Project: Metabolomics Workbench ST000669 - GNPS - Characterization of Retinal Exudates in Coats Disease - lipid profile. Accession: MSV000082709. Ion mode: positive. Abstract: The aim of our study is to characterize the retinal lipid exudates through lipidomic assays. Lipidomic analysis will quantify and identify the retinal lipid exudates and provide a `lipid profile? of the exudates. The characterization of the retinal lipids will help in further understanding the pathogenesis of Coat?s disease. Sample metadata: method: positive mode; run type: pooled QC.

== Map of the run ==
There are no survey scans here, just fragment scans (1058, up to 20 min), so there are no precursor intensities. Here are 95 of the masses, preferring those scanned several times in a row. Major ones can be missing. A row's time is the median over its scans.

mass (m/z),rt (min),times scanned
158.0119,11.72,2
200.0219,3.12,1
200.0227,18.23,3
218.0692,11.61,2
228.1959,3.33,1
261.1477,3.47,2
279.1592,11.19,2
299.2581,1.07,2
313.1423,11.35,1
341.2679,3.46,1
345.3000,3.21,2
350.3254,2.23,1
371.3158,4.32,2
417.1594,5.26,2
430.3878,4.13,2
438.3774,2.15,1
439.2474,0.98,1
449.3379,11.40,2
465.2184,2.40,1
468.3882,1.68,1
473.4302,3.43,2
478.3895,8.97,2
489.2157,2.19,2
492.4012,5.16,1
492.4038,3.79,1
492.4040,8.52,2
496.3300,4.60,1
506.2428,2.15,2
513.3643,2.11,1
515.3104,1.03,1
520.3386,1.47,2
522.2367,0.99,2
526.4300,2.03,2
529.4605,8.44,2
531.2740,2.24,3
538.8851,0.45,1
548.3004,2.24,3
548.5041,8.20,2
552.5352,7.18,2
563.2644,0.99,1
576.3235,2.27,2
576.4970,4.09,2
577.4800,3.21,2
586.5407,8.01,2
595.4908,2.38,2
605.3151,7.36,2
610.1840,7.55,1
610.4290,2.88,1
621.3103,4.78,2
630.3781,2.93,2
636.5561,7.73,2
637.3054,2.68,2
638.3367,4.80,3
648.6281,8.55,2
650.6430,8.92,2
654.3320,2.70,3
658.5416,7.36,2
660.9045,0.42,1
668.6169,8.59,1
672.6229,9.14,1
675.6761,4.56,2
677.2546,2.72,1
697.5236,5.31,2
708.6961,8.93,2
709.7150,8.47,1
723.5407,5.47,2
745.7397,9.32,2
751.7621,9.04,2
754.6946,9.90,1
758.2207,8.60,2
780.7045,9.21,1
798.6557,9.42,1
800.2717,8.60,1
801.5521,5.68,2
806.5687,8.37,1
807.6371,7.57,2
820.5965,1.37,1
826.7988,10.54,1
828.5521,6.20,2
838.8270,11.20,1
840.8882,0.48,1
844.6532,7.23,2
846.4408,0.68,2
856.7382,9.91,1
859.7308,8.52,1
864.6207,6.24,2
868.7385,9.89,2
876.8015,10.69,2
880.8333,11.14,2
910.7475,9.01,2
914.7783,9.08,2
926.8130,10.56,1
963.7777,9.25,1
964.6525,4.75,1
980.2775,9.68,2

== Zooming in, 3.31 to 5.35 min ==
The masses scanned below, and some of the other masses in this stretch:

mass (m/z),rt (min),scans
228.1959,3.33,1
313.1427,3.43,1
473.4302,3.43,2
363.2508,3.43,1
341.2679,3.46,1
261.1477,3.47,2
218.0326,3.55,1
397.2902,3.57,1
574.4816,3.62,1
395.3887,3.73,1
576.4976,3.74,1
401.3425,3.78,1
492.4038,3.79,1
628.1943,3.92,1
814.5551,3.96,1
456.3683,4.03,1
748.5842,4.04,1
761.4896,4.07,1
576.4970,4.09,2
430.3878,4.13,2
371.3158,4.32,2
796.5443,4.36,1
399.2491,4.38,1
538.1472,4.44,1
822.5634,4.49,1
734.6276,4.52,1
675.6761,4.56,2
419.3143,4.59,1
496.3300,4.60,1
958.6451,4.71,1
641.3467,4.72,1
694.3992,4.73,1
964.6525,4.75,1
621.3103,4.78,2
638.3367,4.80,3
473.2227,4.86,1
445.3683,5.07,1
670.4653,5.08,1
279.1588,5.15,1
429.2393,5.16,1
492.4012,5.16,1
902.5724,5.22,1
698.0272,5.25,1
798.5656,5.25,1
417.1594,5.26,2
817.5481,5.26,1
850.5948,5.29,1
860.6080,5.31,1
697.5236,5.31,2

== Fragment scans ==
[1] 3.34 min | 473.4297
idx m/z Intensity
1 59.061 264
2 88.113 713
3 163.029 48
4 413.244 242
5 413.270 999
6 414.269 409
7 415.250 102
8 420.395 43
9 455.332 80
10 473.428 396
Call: Low-mass fragments fit 88.113 C5H14N+, 59.061 C2H7N2+. No formula scored well. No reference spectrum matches.

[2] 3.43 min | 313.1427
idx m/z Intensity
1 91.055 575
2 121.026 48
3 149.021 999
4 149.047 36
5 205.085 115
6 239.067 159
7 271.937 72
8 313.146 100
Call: Tentative composition C19H21O4+. The call may need more than this one scan. Much of the strong signal is not assigned to this ion.

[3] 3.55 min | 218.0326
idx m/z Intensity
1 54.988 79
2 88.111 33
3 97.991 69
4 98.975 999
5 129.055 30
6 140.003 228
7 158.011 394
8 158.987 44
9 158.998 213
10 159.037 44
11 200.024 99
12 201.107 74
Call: Probably not a sample metabolite as such: calcium adduct ion, CaC6H12NO5+.

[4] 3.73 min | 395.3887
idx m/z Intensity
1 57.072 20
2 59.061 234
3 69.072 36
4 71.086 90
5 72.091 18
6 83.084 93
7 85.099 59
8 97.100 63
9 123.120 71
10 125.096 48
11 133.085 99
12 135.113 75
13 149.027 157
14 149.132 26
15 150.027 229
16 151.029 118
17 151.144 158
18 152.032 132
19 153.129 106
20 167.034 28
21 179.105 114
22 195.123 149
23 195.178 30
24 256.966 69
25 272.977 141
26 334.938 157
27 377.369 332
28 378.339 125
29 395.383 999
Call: Low-mass fragments fit 149.132 C11H17+, 97.100 C7H13+, 83.084 C6H11+, 71.086 C5H11+, 59.061 C2H7N2+. No formula scored well. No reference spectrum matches.

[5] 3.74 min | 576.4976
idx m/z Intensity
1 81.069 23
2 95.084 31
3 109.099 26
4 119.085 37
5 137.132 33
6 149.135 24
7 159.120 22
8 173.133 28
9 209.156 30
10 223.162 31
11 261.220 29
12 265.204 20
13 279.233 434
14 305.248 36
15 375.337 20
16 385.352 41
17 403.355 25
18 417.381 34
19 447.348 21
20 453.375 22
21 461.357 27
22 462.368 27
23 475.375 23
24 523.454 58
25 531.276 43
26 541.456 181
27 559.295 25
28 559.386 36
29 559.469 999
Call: Mass differences fit NH3 to 559.469. Formula candidates: C36H66NO4+ 0.88; C34H67NNaO4+ 0.11. The first would be C36H62O4 as [M+NH4]+. If C36H66NO4+: peaks explained: 559.469 C36H63O4+, 523.454 C36H59O2+, 279.233 C18H31O2+. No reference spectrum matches.

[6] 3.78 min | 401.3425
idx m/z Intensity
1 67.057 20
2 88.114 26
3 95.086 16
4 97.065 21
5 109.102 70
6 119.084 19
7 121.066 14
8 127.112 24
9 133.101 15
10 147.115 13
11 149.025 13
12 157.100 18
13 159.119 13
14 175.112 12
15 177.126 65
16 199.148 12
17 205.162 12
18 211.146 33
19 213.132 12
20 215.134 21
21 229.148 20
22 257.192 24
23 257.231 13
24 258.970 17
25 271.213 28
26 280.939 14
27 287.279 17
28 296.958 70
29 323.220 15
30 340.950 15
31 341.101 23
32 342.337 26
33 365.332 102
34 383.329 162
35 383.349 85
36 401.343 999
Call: Tentative composition C27H45O2+.

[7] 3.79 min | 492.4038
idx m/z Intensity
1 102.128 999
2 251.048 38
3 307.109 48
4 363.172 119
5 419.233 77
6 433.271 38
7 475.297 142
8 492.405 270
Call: Low-mass fragments fit 102.128 C6H16N+. Formula candidates: C30H54NO4+ 0.36. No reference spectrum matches.

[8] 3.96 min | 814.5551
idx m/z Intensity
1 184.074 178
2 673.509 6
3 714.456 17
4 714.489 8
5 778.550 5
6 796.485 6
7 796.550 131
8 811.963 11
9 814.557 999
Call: Likely formula C44H80NO10P ([M+H]+, ion C44H81NO10P+). Likely class: Glycerophospholipids.
Peaks:
814.557 C44H81NO10P+ precursor
796.550 C44H79NO9P+ (H2O lost)
184.074 C5H15NO4P+

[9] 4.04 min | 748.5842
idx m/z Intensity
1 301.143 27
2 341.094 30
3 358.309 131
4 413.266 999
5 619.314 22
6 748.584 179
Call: Formula candidates: C41H83NO8P+ 0.78. The first would be C41H82NO8P as [M+H]+. If C41H83NO8P+: fragment formulas: 413.266 C19H42O7P+, 358.309 C24H40NO+. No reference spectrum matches.

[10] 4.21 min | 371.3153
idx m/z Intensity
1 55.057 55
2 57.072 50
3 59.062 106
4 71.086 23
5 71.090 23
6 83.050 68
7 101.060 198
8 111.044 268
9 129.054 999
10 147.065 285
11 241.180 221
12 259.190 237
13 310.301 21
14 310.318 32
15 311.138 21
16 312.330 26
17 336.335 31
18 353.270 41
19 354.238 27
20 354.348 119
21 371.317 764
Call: [M+H]+ of C22H42O4. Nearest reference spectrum Di(2-ethylhexyl) adipate, CCCCC(CC)COC(=O)CCCCC(=O)OCC(CC)CCCC; the fit is partial, so an isomer is as likely. Class: Fatty Acyls.
Peaks:
371.317 C22H43O4+ precursor
259.190 C14H27O4+
241.180 C14H25O3+
147.065 C6H11O4+
129.054 C6H9O3+
111.044 C6H7O2+
101.060 C5H9O2+
71.086 C5H11+

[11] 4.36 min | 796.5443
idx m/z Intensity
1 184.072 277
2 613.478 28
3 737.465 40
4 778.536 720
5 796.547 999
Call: Tentative composition C44H79NO9P+.
Peaks:
796.547 C44H79NO9P+ precursor
778.536 C44H77NO8P+ (H2O lost)
184.072 C5H15NO4P+

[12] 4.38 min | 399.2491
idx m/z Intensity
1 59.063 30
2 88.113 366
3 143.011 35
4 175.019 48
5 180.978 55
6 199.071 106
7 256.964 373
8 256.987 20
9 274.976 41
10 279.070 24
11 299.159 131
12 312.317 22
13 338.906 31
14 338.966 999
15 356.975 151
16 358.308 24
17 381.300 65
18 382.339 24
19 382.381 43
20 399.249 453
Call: Tentative composition C18H40O7P+. Much of the strong signal is not assigned to this ion.

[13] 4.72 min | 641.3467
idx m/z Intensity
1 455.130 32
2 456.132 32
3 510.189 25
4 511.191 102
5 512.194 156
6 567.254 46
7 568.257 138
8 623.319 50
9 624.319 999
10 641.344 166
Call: Mass differences fit NH3 to 624.319. Formula candidates: C28H53N2O14+ 0.20. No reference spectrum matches.

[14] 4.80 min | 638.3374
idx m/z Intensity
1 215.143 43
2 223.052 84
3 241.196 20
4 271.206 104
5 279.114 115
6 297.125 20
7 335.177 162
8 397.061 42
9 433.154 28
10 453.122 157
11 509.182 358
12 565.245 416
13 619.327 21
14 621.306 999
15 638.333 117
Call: Tentative composition C33H54NO7P2+.
Peaks:
638.333 C33H54NO7P2+ precursor
621.306 C33H51O7P2+ (NH3 lost)
565.245 C29H43O7P2+ (C4H11N lost)
509.182 C25H35O7P2+
453.122 C21H27O7P2+
397.061 C17H19O7P2+
279.114 C15H20O3P+
271.206 C19H27O+
223.052 C11H12O3P+
215.143 C15H19O+
Possible structures for C33H50O7P2 [M+NH4]+ (probability):
CC(C)(C)c1ccc(OP2OCC3(CO2)COP(=O)(Oc2ccc(C(C)(C)C)cc2C(C)(C)C)OC3)c(C(C)(C)C)c1: 0.39
something else: 0.61

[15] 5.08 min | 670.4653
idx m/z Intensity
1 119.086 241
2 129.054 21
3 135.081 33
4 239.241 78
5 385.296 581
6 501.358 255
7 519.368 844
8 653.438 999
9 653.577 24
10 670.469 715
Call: Tentative composition C40H64NO7+.
Peaks:
670.469 C40H64NO7+ precursor
653.438 C40H61O7+ (NH3 lost)
519.368 C31H51O6+
501.358 C31H49O5+
385.296 C22H41O5+
119.086 C9H11+

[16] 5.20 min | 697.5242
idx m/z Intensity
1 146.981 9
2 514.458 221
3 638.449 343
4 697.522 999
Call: Lipid SM 32:1;O2 (C37H75N2O6P, [M+Na]+); chains and positions are not fixed.
Peaks:
697.522 C37H75N2NaO6P+ precursor
638.449 C34H66NNaO6P+ (C3H9N lost)

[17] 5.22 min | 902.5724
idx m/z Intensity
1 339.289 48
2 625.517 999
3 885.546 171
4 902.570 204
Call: Likely formula C47H81O13P ([M+NH4]+, ion C47H85NO13P+). Likely class: Glycerophospholipids.
Peaks:
902.570 C47H85NO13P+ precursor
885.546 C47H82O13P+ (NH3 lost)
339.289 C21H39O3+

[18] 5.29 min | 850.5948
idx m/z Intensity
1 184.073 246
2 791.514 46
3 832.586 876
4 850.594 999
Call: A weak lead: PC 40:6;O, C48H84NO9P, [M+H]+.
Peaks:
850.594 C48H85NO9P+ precursor
832.586 C48H83NO8P+ (H2O lost)
184.073 C5H15NO4P+

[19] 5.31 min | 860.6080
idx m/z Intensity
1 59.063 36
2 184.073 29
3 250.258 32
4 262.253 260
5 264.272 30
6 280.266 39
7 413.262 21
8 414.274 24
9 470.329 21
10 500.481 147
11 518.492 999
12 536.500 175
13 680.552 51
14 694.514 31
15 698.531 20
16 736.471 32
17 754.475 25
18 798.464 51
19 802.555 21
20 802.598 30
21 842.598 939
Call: A weak lead: Hex2Cer 34:2;O2, C46H85NO13, [M+H]+.
Peaks:
842.598 C46H84NO12+ (H2O lost)
536.500 C34H66NO3+
518.492 C34H64NO2+
500.481 C34H62NO+
262.253 C18H32N+

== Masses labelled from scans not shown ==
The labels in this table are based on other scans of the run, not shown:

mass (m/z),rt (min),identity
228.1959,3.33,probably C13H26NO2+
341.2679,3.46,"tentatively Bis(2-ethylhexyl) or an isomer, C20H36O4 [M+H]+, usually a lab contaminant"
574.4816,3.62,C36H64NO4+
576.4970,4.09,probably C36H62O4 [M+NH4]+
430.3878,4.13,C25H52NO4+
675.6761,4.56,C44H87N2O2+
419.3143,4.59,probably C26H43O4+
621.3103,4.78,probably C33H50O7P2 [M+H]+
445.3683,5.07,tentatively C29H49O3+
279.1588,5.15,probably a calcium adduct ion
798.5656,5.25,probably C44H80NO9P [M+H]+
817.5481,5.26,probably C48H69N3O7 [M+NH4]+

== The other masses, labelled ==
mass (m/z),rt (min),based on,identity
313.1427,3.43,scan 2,tentatively C19H21O4+ (the spectrum may be mixed)
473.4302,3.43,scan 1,unlabelled
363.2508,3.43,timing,"probably [M+Na]+ of the molecule that gives 341.2679 (tentatively Bis(2-ethylhexyl) or an isomer), usually a lab contaminant"
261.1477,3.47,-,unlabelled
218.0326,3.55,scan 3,probably a calcium adduct ion
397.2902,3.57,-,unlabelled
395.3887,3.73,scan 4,unlabelled
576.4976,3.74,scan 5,unlabelled
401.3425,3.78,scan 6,tentatively C27H45O2+
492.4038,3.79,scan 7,unlabelled
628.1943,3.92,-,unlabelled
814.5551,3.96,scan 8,probably C44H80NO10P [M+H]+
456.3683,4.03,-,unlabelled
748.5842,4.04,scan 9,unlabelled
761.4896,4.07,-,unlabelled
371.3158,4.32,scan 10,"tentatively Di(2-ethylhexyl) adipate or an isomer, C22H42O4 [M+H]+, usually a lab contaminant"
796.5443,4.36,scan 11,tentatively C44H79NO9P+
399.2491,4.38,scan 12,tentatively C18H40O7P+ (the spectrum may be mixed)
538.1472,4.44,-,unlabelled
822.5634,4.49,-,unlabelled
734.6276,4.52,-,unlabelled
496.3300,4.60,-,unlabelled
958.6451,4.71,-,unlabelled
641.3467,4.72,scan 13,unlabelled
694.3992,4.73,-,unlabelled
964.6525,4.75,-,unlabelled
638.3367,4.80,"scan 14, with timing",probably [M+NH4]+ of the molecule that gives 621.3103 (C33H50O7P2)
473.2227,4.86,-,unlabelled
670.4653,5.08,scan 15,tentatively C40H64NO7+
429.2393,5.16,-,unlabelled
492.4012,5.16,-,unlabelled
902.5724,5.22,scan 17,probably C47H81O13P [M+NH4]+
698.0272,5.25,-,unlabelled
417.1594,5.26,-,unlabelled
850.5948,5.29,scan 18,"tentatively PC 40:6;O, C48H84NO9P [M+H]+"
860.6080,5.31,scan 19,"tentatively Hex2Cer 34:2;O2, C46H85NO13 [M+H]+"
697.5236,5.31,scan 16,"SM 32:1;O2, C37H75N2O6P [M+Na]+"

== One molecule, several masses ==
- At 3.46 min, 2 masses probably come from one molecule, tentatively Bis(2-ethylhexyl) or an isomer (C20H36O4), usually a lab contaminant: 341.2679 [M+H]+ and 363.2508 [M+Na]+.
- At 4.78 min, 2 masses probably come from one molecule, C33H50O7P2: 621.3103 [M+H]+ and 638.3367 [M+NH4]+.